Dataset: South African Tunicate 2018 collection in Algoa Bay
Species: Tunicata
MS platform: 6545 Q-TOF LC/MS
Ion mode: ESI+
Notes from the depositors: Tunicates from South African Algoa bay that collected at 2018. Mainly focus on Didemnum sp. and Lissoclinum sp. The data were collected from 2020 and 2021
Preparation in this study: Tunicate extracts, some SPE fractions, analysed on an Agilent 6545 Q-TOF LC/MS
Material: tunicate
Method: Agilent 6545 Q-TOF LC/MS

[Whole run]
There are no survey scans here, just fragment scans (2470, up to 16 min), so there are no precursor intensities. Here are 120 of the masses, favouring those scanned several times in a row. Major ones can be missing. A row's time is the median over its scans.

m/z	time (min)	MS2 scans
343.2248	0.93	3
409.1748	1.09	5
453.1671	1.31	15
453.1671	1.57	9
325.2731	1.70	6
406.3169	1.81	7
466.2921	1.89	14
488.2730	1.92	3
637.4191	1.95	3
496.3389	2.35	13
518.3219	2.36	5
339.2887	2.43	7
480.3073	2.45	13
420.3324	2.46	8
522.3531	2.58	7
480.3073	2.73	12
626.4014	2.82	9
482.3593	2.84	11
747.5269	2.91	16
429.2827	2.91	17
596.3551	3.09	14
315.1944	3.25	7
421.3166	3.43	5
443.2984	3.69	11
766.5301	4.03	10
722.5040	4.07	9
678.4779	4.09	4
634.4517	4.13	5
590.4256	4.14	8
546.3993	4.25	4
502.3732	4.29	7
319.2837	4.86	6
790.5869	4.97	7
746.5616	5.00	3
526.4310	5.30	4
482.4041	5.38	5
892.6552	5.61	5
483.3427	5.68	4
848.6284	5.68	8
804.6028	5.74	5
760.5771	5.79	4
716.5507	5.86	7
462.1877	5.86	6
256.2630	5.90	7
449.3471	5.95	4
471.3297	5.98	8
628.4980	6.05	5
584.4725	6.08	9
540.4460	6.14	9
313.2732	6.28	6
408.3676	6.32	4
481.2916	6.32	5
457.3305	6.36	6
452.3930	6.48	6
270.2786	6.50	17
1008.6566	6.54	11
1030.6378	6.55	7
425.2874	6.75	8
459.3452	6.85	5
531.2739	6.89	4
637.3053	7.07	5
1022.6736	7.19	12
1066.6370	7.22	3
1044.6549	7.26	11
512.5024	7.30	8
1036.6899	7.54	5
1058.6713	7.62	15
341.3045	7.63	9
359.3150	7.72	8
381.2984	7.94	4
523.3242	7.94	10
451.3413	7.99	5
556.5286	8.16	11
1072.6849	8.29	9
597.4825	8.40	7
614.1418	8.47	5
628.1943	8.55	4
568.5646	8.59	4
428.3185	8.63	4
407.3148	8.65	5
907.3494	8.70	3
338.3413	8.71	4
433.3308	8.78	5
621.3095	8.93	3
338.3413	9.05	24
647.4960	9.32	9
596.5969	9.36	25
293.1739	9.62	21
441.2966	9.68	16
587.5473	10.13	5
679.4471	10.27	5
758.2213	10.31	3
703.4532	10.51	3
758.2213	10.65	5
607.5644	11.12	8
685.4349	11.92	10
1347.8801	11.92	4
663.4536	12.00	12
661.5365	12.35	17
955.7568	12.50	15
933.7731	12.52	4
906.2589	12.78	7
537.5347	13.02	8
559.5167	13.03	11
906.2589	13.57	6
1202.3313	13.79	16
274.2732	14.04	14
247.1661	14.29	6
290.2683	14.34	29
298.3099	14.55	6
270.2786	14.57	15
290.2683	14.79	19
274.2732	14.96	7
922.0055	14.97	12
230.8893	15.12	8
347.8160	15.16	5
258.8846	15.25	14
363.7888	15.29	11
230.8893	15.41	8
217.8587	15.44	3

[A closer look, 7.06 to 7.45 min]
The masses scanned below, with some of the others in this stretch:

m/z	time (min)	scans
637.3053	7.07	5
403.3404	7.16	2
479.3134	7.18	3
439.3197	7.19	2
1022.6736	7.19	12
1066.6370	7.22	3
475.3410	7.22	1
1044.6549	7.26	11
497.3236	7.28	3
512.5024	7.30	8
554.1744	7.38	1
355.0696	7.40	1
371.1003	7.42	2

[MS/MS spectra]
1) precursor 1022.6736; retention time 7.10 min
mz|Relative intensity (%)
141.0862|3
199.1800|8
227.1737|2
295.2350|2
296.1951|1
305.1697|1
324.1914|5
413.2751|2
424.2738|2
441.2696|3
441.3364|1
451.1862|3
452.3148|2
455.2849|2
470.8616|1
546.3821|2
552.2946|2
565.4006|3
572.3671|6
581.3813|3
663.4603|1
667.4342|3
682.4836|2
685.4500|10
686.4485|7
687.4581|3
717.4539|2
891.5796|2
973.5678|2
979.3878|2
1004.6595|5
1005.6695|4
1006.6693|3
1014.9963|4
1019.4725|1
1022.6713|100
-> C52H92N7O13+; most likely C52H91N7O13 as [M+H]+. No structure assigned. (p = 0.93). Class: Peptidomimetics.
Ranked candidates for C52H91N7O13 [M+H]+: 0.07 Surfactin, CCCCCCCCCCCC1CC(=O)NC(CCC(=O)O)C(=O)NC(CC(C)C)C(=O)NC(CC(C)C)C(=O)NC(C(C)C)C(=O)NC(CC(=O)O)C(=O)NC(CC(C)C)C(=O)NC(CC(C)C)C(=O)O1; 0.06 Surfactin B, CC(C)CCCCCCCCC1CC(=O)NC(CCC(=O)O)C(=O)NC(CC(C)C)C(=O)NC(CC(C)C)C(=O)NC(C(C)C)C(=O)NC(CC(=O)O)C(=O)NC(CC(C)C)C(=O)NC(CC(C)C)C(=O)O1; 0.87 something else
Fragment ions: 1022.6713 C52H92N7O13+ precursor; 1005.6695 C52H91N7O12+•; 1004.6595 C52H90N7O12+; 687.4581 C39H63N2O8+; 565.4006 C35H53N2O4+; 441.3364 C29H45O3+; 424.2738 C29H34N3+; 305.1697 C13H25N2O6+; 295.2350 C12H31N4O4+; 199.1800 C11H23N2O+

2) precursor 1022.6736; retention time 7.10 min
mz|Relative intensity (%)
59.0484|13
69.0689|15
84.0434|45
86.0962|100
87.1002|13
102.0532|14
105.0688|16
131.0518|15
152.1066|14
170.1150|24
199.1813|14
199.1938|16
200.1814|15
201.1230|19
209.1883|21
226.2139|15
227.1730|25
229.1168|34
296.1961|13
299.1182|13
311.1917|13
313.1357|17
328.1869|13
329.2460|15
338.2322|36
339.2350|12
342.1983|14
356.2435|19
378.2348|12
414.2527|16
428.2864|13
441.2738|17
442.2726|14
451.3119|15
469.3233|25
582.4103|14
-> C52H92N7O13+; most likely C52H91N7O13 as [M+H]+. No structure assigned. (p = 0.88). Class: Peptidomimetics.
Ranked candidates for C52H91N7O13 [M+H]+: 0.20 Surfactin B, CC(C)CCCCCCCCC1CC(=O)NC(CCC(=O)O)C(=O)NC(CC(C)C)C(=O)NC(CC(C)C)C(=O)NC(C(C)C)C(=O)NC(CC(=O)O)C(=O)NC(CC(C)C)C(=O)NC(CC(C)C)C(=O)O1; 0.13 Surfactin, CCCCCCCCCCCC1CC(=O)NC(CCC(=O)O)C(=O)NC(CC(C)C)C(=O)NC(CC(C)C)C(=O)NC(C(C)C)C(=O)NC(CC(=O)O)C(=O)NC(CC(C)C)C(=O)NC(CC(C)C)C(=O)O1; 0.12 CCC(C)C1NC(=O)C(CC(C)C)NC(=O)C(CC(=O)O)NC(=O)C(C(C)C)NC(=O)C(CC(C)C)NC(=O)C(CC(C)C)NC(=O)C(CCC(=O)O)NC(=O)CC(CCCCCCCCC(C)C)OC1=O; 0.07 CCC(C)CCCCCCCC1CC(=O)NC(CCC(=O)O)C(=O)NC(CC(C)C)C(=O)NC(CC(C)C)C(=O)NC(C(C)C)C(=O)NC(CC(=O)O)C(=O)NC(CC(C)C)C(=O)NC(CC(C)C)C(=O)O1; 0.48 something else
Fragment ions: 414.2527 C27H32N3O+; 378.2348 C15H32N5O6+; 342.1983 C11H28N5O7+; 313.1357 C9H21N4O8+; 311.1917 C11H27N4O6+; 296.1961 C15H26N3O3+; 229.1168 C8H15N5O3+•; 201.1230 C9H17N2O3+; 199.1813 C11H23N2O+; 152.1066 C9H14NO+; 105.0688 C8H9+; 86.0962 C5H12N+; 84.0434 C4H6NO+; 69.0689 C5H9+; 59.0484 C3H7O+

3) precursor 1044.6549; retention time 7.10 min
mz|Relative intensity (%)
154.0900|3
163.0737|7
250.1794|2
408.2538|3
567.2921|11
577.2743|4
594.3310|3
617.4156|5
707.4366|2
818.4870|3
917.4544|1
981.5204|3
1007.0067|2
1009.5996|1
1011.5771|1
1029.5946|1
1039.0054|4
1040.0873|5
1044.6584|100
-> Comes out with scan 1, and the two masses fit one molecule, C52H91N7O13, as [M+H]+ there and [M+Na]+ here. That would make the ion C52H91N7NaO13+.

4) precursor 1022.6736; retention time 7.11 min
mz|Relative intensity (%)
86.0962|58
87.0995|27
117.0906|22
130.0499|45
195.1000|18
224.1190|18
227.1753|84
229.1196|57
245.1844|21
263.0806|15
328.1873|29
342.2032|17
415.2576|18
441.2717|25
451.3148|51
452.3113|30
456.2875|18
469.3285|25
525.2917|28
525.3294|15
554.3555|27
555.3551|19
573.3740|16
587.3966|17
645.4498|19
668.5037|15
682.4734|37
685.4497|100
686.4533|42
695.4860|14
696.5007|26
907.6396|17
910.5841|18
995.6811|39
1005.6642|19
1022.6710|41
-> Likely Surfactin B, CC(C)CCCCCCCCC1CC(=O)NC(CCC(=O)O)C(=O)NC(CC(C)C)C(=O)NC(CC(C)C)C(=O)NC(C(C)C)C(=O)NC(CC(=O)O)C(=O)NC(CC(C)C)C(=O)NC(CC(C)C)C(=O)O1 or a close isomer (C52H91N7O13, [M+H]+). (p = 0.83). Class: Peptidomimetics.
Ranked candidates for C52H91N7O13 [M+H]+: 0.20 Surfactin B, CC(C)CCCCCCCCC1CC(=O)NC(CCC(=O)O)C(=O)NC(CC(C)C)C(=O)NC(CC(C)C)C(=O)NC(C(C)C)C(=O)NC(CC(=O)O)C(=O)NC(CC(C)C)C(=O)NC(CC(C)C)C(=O)O1; 0.14 Surfactin, CCCCCCCCCCCC1CC(=O)NC(CCC(=O)O)C(=O)NC(CC(C)C)C(=O)NC(CC(C)C)C(=O)NC(C(C)C)C(=O)NC(CC(=O)O)C(=O)NC(CC(C)C)C(=O)NC(CC(C)C)C(=O)O1; 0.05 CCC(C)CCCCCCCC1CC(=O)NC(CCC(=O)O)C(=O)NC(CC(C)C)C(=O)NC(CC(C)C)C(=O)NC(C(C)C)C(=O)NC(CC(=O)O)C(=O)NC(CC(C)C)C(=O)NC(CC(C)C)C(=O)O1; 0.04 CCC(C)C1NC(=O)C(CC(C)C)NC(=O)C(CC(=O)O)NC(=O)C(C(C)C)NC(=O)C(CC(C)C)NC(=O)C(CC(C)C)NC(=O)C(CCC(=O)O)NC(=O)CC(CCCCCCCCC(C)C)OC1=O; 0.04 CC(C)CCCCCCCCCC1CC(=O)NC(CCC(=O)O)C(=O)NC(CC(C)C)C(=O)NC(CC(C)C)C(=O)NC(C(C)C)C(=O)NC(CC(=O)O)C(=O)NC(CC(C)C)C(=O)NC(C(C)C)C(=O)O1; 0.53 something else
Fragment ions: 1022.6710 C52H92N7O13+ precursor; 910.5841 C45H80N7O12+; 907.6396 C49H87N4O11+; 415.2576 C24H35N2O4+; 263.0806 C16H11N2O2+; 229.1196 C11H13N6+; 227.1753 C12H23N2O2+; 224.1190 C14H14N3+; 195.1000 C9H13N3O2+•; 130.0499 C5H8NO3+; 117.0906 C6H13O2+; 86.0962 C5H12N+

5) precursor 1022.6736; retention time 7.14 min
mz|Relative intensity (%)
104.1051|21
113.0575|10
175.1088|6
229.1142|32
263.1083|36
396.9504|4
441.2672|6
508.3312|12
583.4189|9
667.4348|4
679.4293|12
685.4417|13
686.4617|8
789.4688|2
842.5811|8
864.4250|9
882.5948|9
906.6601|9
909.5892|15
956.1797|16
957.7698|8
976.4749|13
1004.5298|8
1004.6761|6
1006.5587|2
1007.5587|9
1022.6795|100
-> [M+H]+ of C52H91N7O13; a weak lead is Surfactin B, CC(C)CCCCCCCCC1CC(=O)NC(CCC(=O)O)C(=O)NC(CC(C)C)C(=O)NC(CC(C)C)C(=O)NC(C(C)C)C(=O)NC(CC(=O)O)C(=O)NC(CC(C)C)C(=O)NC(CC(C)C)C(=O)O1 or something close to it. (p = 0.58). Class: Peptidomimetics.
Fragment ions: 1022.6795 C52H92N7O13+ precursor; 263.1083 C7H15N6O5+; 229.1142 C5H17N4O6+

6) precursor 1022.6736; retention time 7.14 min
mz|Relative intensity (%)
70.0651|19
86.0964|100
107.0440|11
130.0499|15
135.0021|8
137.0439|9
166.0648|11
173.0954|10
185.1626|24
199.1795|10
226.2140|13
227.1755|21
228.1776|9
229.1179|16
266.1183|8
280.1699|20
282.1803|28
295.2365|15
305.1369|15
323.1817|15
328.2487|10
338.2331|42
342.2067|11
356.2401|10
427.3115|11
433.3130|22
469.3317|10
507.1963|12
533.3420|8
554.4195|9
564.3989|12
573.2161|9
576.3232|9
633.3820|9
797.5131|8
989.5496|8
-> Likely Surfactin B, CC(C)CCCCCCCCC1CC(=O)NC(CCC(=O)O)C(=O)NC(CC(C)C)C(=O)NC(CC(C)C)C(=O)NC(C(C)C)C(=O)NC(CC(=O)O)C(=O)NC(CC(C)C)C(=O)NC(CC(C)C)C(=O)O1 or a close isomer (C52H91N7O13, [M+H]+). (p = 0.82). Class: Peptidomimetics.
Ranked candidates for C52H91N7O13 [M+H]+: 0.20 Surfactin B, CC(C)CCCCCCCCC1CC(=O)NC(CCC(=O)O)C(=O)NC(CC(C)C)C(=O)NC(CC(C)C)C(=O)NC(C(C)C)C(=O)NC(CC(=O)O)C(=O)NC(CC(C)C)C(=O)NC(CC(C)C)C(=O)O1; 0.08 CCC(C)C1NC(=O)C(CC(C)C)NC(=O)C(CC(=O)O)NC(=O)C(C(C)C)NC(=O)C(CC(C)C)NC(=O)C(CC(C)C)NC(=O)C(CCC(=O)O)NC(=O)CC(CCCCCCCCC(C)C)OC1=O; 0.06 CCC(C)CCCCCCCC1CC(=O)NC(CCC(=O)O)C(=O)NC(CC(C)C)C(=O)NC(CC(C)C)C(=O)NC(C(C)C)C(=O)NC(CC(=O)O)C(=O)NC(CC(C)C)C(=O)NC(CC(C)C)C(=O)O1; 0.05 Surfactin, CCCCCCCCCCCC1CC(=O)NC(CCC(=O)O)C(=O)NC(CC(C)C)C(=O)NC(CC(C)C)C(=O)NC(C(C)C)C(=O)NC(CC(=O)O)C(=O)NC(CC(C)C)C(=O)NC(CC(C)C)C(=O)O1; 0.61 something else
Fragment ions: 797.5131 C42H73N2O12+; 576.3232 C25H46N5O10+; 573.2161 C22H33N6O12+; 433.3130 C19H41N6O5+; 342.2067 C21H28NO3+; 282.1803 C14H24N3O3+; 280.1699 C19H22NO+; 266.1183 C17H16NO2+; 229.1179 C10H17N2O4+; 227.1755 C12H23N2O2+; 199.1795 C11H23N2O+; 173.0954 C12H13O+; 166.0648 C12H8N+; 137.0439 C4H9O5+; 130.0499 C5H8NO3+; 86.0964 C5H12N+; 70.0651 C4H8N+

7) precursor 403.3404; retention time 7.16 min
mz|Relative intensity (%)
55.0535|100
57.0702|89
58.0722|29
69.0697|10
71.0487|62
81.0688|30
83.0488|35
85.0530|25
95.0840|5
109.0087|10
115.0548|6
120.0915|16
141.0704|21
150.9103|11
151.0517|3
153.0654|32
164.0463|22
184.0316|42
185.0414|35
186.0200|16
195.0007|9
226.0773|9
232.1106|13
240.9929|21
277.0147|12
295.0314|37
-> Best ion formula, uncertain: C23H47O5+. A better scan would help confirm this.

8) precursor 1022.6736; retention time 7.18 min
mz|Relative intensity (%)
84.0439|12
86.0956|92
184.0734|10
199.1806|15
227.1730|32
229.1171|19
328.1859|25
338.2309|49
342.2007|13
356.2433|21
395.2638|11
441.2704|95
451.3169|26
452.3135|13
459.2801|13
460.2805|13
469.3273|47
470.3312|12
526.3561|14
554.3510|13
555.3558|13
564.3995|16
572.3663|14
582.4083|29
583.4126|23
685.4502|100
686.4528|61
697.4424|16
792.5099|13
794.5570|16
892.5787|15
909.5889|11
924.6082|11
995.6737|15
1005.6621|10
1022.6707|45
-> [M+H]+ of C52H91N7O13: Surfactin B, CC(C)CCCCCCCCC1CC(=O)NC(CCC(=O)O)C(=O)NC(CC(C)C)C(=O)NC(CC(C)C)C(=O)NC(C(C)C)C(=O)NC(CC(=O)O)C(=O)NC(CC(C)C)C(=O)NC(CC(C)C)C(=O)O1, or an isomer much like it. (p = 0.90). Class: Peptidomimetics.
Ranked candidates for C52H91N7O13 [M+H]+: 0.19 Surfactin B, CC(C)CCCCCCCCC1CC(=O)NC(CCC(=O)O)C(=O)NC(CC(C)C)C(=O)NC(CC(C)C)C(=O)NC(C(C)C)C(=O)NC(CC(=O)O)C(=O)NC(CC(C)C)C(=O)NC(CC(C)C)C(=O)O1; 0.14 CCC(C)C1NC(=O)C(CC(C)C)NC(=O)C(CC(=O)O)NC(=O)C(C(C)C)NC(=O)C(CC(C)C)NC(=O)C(CC(C)C)NC(=O)C(CCC(=O)O)NC(=O)CC(CCCCCCCCC(C)C)OC1=O; 0.06 Surfactin, CCCCCCCCCCCC1CC(=O)NC(CCC(=O)O)C(=O)NC(CC(C)C)C(=O)NC(CC(C)C)C(=O)NC(C(C)C)C(=O)NC(CC(=O)O)C(=O)NC(CC(C)C)C(=O)NC(CC(C)C)C(=O)O1; 0.04 COC(=O)CC1NC(=O)C(C(C)C)NC(=O)C(CC(C)C)NC(=O)C(CC(C)C)NC(=O)C(CCC(=O)O)NC(=O)CC(CCCCCCCCC(C)C)OC(=O)C(C(C)C)NC(=O)C(CC(C)C)NC1=O; 0.03 CCC(C)CCCCCCCC1CC(=O)NC(CCC(=O)O)C(=O)NC(CC(C)C)C(=O)NC(CC(C)C)C(=O)NC(C(C)C)C(=O)NC(CC(=O)O)C(=O)NC(CC(C)C)C(=O)NC(CC(C)C)C(=O)O1; 0.54 something else
Fragment ions: 1022.6707 C52H92N7O13+ precursor; 924.6082 C51H82N5O10+; 909.5889 C46H81N6O12+; 697.4424 C40H61N2O8+; 686.4528 C30H64N5O12+; 583.4126 C35H55N2O5+; 328.1859 C15H26N3O5+; 199.1806 C11H23N2O+; 86.0956 C5H12N+; 84.0439 C4H6NO+

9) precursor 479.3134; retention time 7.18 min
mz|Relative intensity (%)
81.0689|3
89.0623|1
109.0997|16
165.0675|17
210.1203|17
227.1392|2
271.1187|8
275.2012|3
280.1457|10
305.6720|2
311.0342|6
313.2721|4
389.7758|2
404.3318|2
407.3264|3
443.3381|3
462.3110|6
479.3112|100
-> Best ion formula, uncertain: C29H44NaO4+. This ion alone may not settle the call. (p = 0.54).
Fragment ions: 479.3112 C29H44NaO4+ precursor; 462.3110 C29H43NaO3+•; 407.3264 C27H44NaO+; 313.2721 C19H37O3+; 275.2012 C18H27O2+; 227.1392 C14H20NaO+; 81.0689 C6H9+

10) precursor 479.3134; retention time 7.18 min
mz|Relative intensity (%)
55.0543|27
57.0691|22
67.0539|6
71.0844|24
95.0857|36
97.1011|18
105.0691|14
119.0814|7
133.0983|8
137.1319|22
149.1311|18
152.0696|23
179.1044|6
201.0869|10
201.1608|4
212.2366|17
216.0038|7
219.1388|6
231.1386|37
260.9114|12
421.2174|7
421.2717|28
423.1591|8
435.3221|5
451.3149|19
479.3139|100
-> Best ion formula, uncertain: C29H44NaO4+. This ion alone may not settle the call. (p = 0.71).
Fragment ions: 479.3139 C29H44NaO4+ precursor; 435.3221 C28H44NaO2+; 231.1386 C15H19O2+; 219.1388 C14H19O2+; 179.1044 C9H16NaO2+; 137.1319 C10H17+; 105.0691 C8H9+; 97.1011 C7H13+; 95.0857 C7H11+; 67.0539 C5H7+; 57.0691 C4H9+; 55.0543 C4H7+

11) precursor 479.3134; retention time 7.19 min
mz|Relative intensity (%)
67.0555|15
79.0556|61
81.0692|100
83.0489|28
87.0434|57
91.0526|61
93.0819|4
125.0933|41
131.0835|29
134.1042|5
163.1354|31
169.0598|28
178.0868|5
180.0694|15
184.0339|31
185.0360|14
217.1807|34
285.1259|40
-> Best ion formula, uncertain: C29H44NaO4+. This ion alone may not settle the call. (p = 0.78).
Fragment ions: 217.1807 C12H25O3+; 125.0933 C6H14NaO+; 87.0434 C4H7O2+; 83.0489 C5H7O+; 81.0692 C6H9+

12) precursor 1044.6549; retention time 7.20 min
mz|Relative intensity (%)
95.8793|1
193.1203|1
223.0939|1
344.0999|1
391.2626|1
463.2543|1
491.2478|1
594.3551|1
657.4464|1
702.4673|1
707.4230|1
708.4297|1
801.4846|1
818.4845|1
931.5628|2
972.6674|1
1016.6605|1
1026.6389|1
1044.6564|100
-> Comes out with scan 4, and the two masses fit one molecule, C52H91N7O13, as [M+H]+ there and [M+Na]+ here. [M+Na]+ of C52H91N7O13: Surfactin B, CC(C)CCCCCCCCC1CC(=O)NC(CCC(=O)O)C(=O)NC(CC(C)C)C(=O)NC(CC(C)C)C(=O)NC(C(C)C)C(=O)NC(CC(=O)O)C(=O)NC(CC(C)C)C(=O)NC(CC(C)C)C(=O)O1, or an isomer much like it. (p = 0.99). Class: Peptidomimetics.
Ranked candidates for C52H91N7O13 [M+Na]+: 0.20 Surfactin B, CC(C)CCCCCCCCC1CC(=O)NC(CCC(=O)O)C(=O)NC(CC(C)C)C(=O)NC(CC(C)C)C(=O)NC(C(C)C)C(=O)NC(CC(=O)O)C(=O)NC(CC(C)C)C(=O)NC(CC(C)C)C(=O)O1; 0.13 Surfactin, CCCCCCCCCCCC1CC(=O)NC(CCC(=O)O)C(=O)NC(CC(C)C)C(=O)NC(CC(C)C)C(=O)NC(C(C)C)C(=O)NC(CC(=O)O)C(=O)NC(CC(C)C)C(=O)NC(CC(C)C)C(=O)O1; 0.11 CC(C)CCCCCCCCCC1CC(=O)NC(CCC(=O)O)C(=O)NC(CC(C)C)C(=O)NC(CC(C)C)C(=O)NC(C(C)C)C(=O)NC(CC(=O)O)C(=O)NC(CC(C)C)C(=O)NC(C(C)C)C(=O)O1; 0.09 CCC(C)C1NC(=O)C(CC(C)C)NC(=O)C(CC(=O)O)NC(=O)C(C(C)C)NC(=O)C(CC(C)C)NC(=O)C(CC(C)C)NC(=O)C(CCC(=O)O)NC(=O)CC(CCCCCCCCC(C)C)OC1=O; 0.06 CCC(C)CCCCCCCC1CC(=O)NC(CCC(=O)O)C(=O)NC(CC(C)C)C(=O)NC(CC(C)C)C(=O)NC(C(C)C)C(=O)NC(CC(=O)O)C(=O)NC(CC(C)C)C(=O)NC(CC(C)C)C(=O)O1; 0.41 something else
Fragment ions: 1044.6564 C52H91N7NaO13+ precursor; 1016.6605 C51H91N7NaO12+; 972.6674 C50H91N7NaO10+

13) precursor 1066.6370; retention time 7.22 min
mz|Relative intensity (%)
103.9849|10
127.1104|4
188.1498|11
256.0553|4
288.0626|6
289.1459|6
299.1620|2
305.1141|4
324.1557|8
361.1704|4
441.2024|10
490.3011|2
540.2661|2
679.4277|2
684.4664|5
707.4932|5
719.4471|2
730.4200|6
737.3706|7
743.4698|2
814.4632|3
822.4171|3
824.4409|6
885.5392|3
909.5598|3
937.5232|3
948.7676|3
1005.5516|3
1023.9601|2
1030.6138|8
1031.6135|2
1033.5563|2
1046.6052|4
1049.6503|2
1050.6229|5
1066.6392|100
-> Appears at about the same time as scan 4, and the two masses fit one molecule, C52H91N7O13, as [M+H]+ there and [M+2Na-H]+ here. Without that clue: Losses from the precursor: 2 H2O to 1030.6138.

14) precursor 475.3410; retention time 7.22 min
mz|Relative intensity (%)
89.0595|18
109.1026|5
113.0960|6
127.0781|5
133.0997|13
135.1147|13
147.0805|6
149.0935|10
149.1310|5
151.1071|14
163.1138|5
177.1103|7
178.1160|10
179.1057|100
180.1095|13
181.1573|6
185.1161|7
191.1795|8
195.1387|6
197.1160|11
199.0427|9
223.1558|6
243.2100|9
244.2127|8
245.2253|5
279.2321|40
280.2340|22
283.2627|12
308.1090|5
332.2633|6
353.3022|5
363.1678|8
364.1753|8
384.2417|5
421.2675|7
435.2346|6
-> Best ion formula, uncertain: C29H47O5+. (p = 0.80).
Ranked candidates for C29H46O5 [M+H]+: 0.15 CCC(C)C=CC(C)C1CCC(C2=CC(O)C3CC(O)CCC3(C)C2=O)C1(C)CCOC(C)=O; 0.85 something else
Fragment ions: 283.2627 C18H35O2+; 279.2321 C18H31O2+; 245.2253 C18H29+; 243.2100 C18H27+; 197.1160 C11H17O3+; 195.1387 C12H19O2+; 191.1795 C14H23+; 185.1161 C10H17O3+; 179.1057 C11H15O2+; 147.0805 C10H11O+; 113.0960 C7H13O+

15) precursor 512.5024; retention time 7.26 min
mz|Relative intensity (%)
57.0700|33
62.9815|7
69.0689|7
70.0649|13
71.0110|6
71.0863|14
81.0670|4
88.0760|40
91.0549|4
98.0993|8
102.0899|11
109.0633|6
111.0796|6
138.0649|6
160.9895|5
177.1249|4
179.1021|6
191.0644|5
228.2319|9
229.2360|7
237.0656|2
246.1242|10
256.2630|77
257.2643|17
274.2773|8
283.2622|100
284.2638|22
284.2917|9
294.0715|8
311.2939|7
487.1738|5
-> Composition C32H66NO3+; not identified further. (p = 0.99). Class: Fatty Acyls.
Fragment ions: 311.2939 C20H39O2+; 283.2622 C18H35O2+; 256.2630 C16H34NO+; 228.2319 C14H30NO+; 111.0796 C7H11O+; 71.0863 C5H11+; 69.0689 C5H9+; 57.0700 C4H9+

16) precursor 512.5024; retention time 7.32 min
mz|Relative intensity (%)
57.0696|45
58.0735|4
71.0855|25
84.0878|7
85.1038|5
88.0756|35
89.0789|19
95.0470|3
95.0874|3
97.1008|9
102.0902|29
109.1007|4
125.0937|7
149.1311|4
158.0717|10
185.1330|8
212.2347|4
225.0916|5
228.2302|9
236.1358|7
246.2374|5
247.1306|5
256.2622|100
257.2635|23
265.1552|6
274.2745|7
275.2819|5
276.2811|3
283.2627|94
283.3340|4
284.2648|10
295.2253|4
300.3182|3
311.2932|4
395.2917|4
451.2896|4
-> Composition C32H66NO3+; not identified further. (p = 0.99). Class: Fatty Acyls.
Fragment ions: 311.2932 C20H39O2+; 283.2627 C18H35O2+; 274.2745 C16H36NO2+; 256.2622 C16H34NO+; 97.1008 C7H13+; 71.0855 C5H11+; 57.0696 C4H9+

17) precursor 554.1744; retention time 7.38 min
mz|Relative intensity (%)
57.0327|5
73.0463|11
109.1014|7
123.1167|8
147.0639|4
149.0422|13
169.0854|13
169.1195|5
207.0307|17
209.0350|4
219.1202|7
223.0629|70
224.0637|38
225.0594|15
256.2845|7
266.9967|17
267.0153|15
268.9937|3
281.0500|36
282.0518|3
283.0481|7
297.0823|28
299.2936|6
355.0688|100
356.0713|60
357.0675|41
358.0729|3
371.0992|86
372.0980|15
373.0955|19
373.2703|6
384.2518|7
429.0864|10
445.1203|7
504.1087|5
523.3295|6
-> Fragments with one fitting formula: 123.1167 C9H15+, 109.1014 C8H13+, 57.0327 C3H5O+.

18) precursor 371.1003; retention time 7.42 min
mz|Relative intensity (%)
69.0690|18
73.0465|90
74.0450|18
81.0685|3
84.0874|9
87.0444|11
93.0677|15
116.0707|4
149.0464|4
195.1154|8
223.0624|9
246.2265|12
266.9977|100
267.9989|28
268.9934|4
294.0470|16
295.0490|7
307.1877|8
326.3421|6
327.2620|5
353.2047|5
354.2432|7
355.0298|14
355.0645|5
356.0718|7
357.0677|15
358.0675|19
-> Fragments with one fitting formula: 87.0444 C4H7O2+, 69.0690 C5H9+.

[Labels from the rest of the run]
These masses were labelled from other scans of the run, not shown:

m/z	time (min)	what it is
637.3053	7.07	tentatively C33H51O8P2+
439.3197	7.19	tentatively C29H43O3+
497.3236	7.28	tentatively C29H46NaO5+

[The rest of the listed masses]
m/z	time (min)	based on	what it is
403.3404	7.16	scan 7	tentatively C23H47O5+
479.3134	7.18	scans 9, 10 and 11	tentatively C29H44NaO4+
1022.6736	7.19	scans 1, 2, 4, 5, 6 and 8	likely Surfactin B or an isomer, C52H91N7O13 [M+H]+
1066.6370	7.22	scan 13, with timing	probably [M+2Na-H]+ of the molecule that gives 1022.6736 (likely Surfactin B or an isomer)
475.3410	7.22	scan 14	tentatively C29H47O5+
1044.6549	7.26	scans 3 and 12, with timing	probably [M+Na]+ of the molecule that gives 1022.6736 (likely Surfactin B or an isomer)
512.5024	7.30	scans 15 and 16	C32H66NO3+
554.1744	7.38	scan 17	no label
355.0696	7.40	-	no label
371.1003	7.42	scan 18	no label

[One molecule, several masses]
- At 7.19 min, 3 masses probably come from one molecule, likely Surfactin B or an isomer (C52H91N7O13): 1022.6736 [M+H]+, 1044.6549 [M+Na]+ and 1066.6370 [M+2Na-H]+.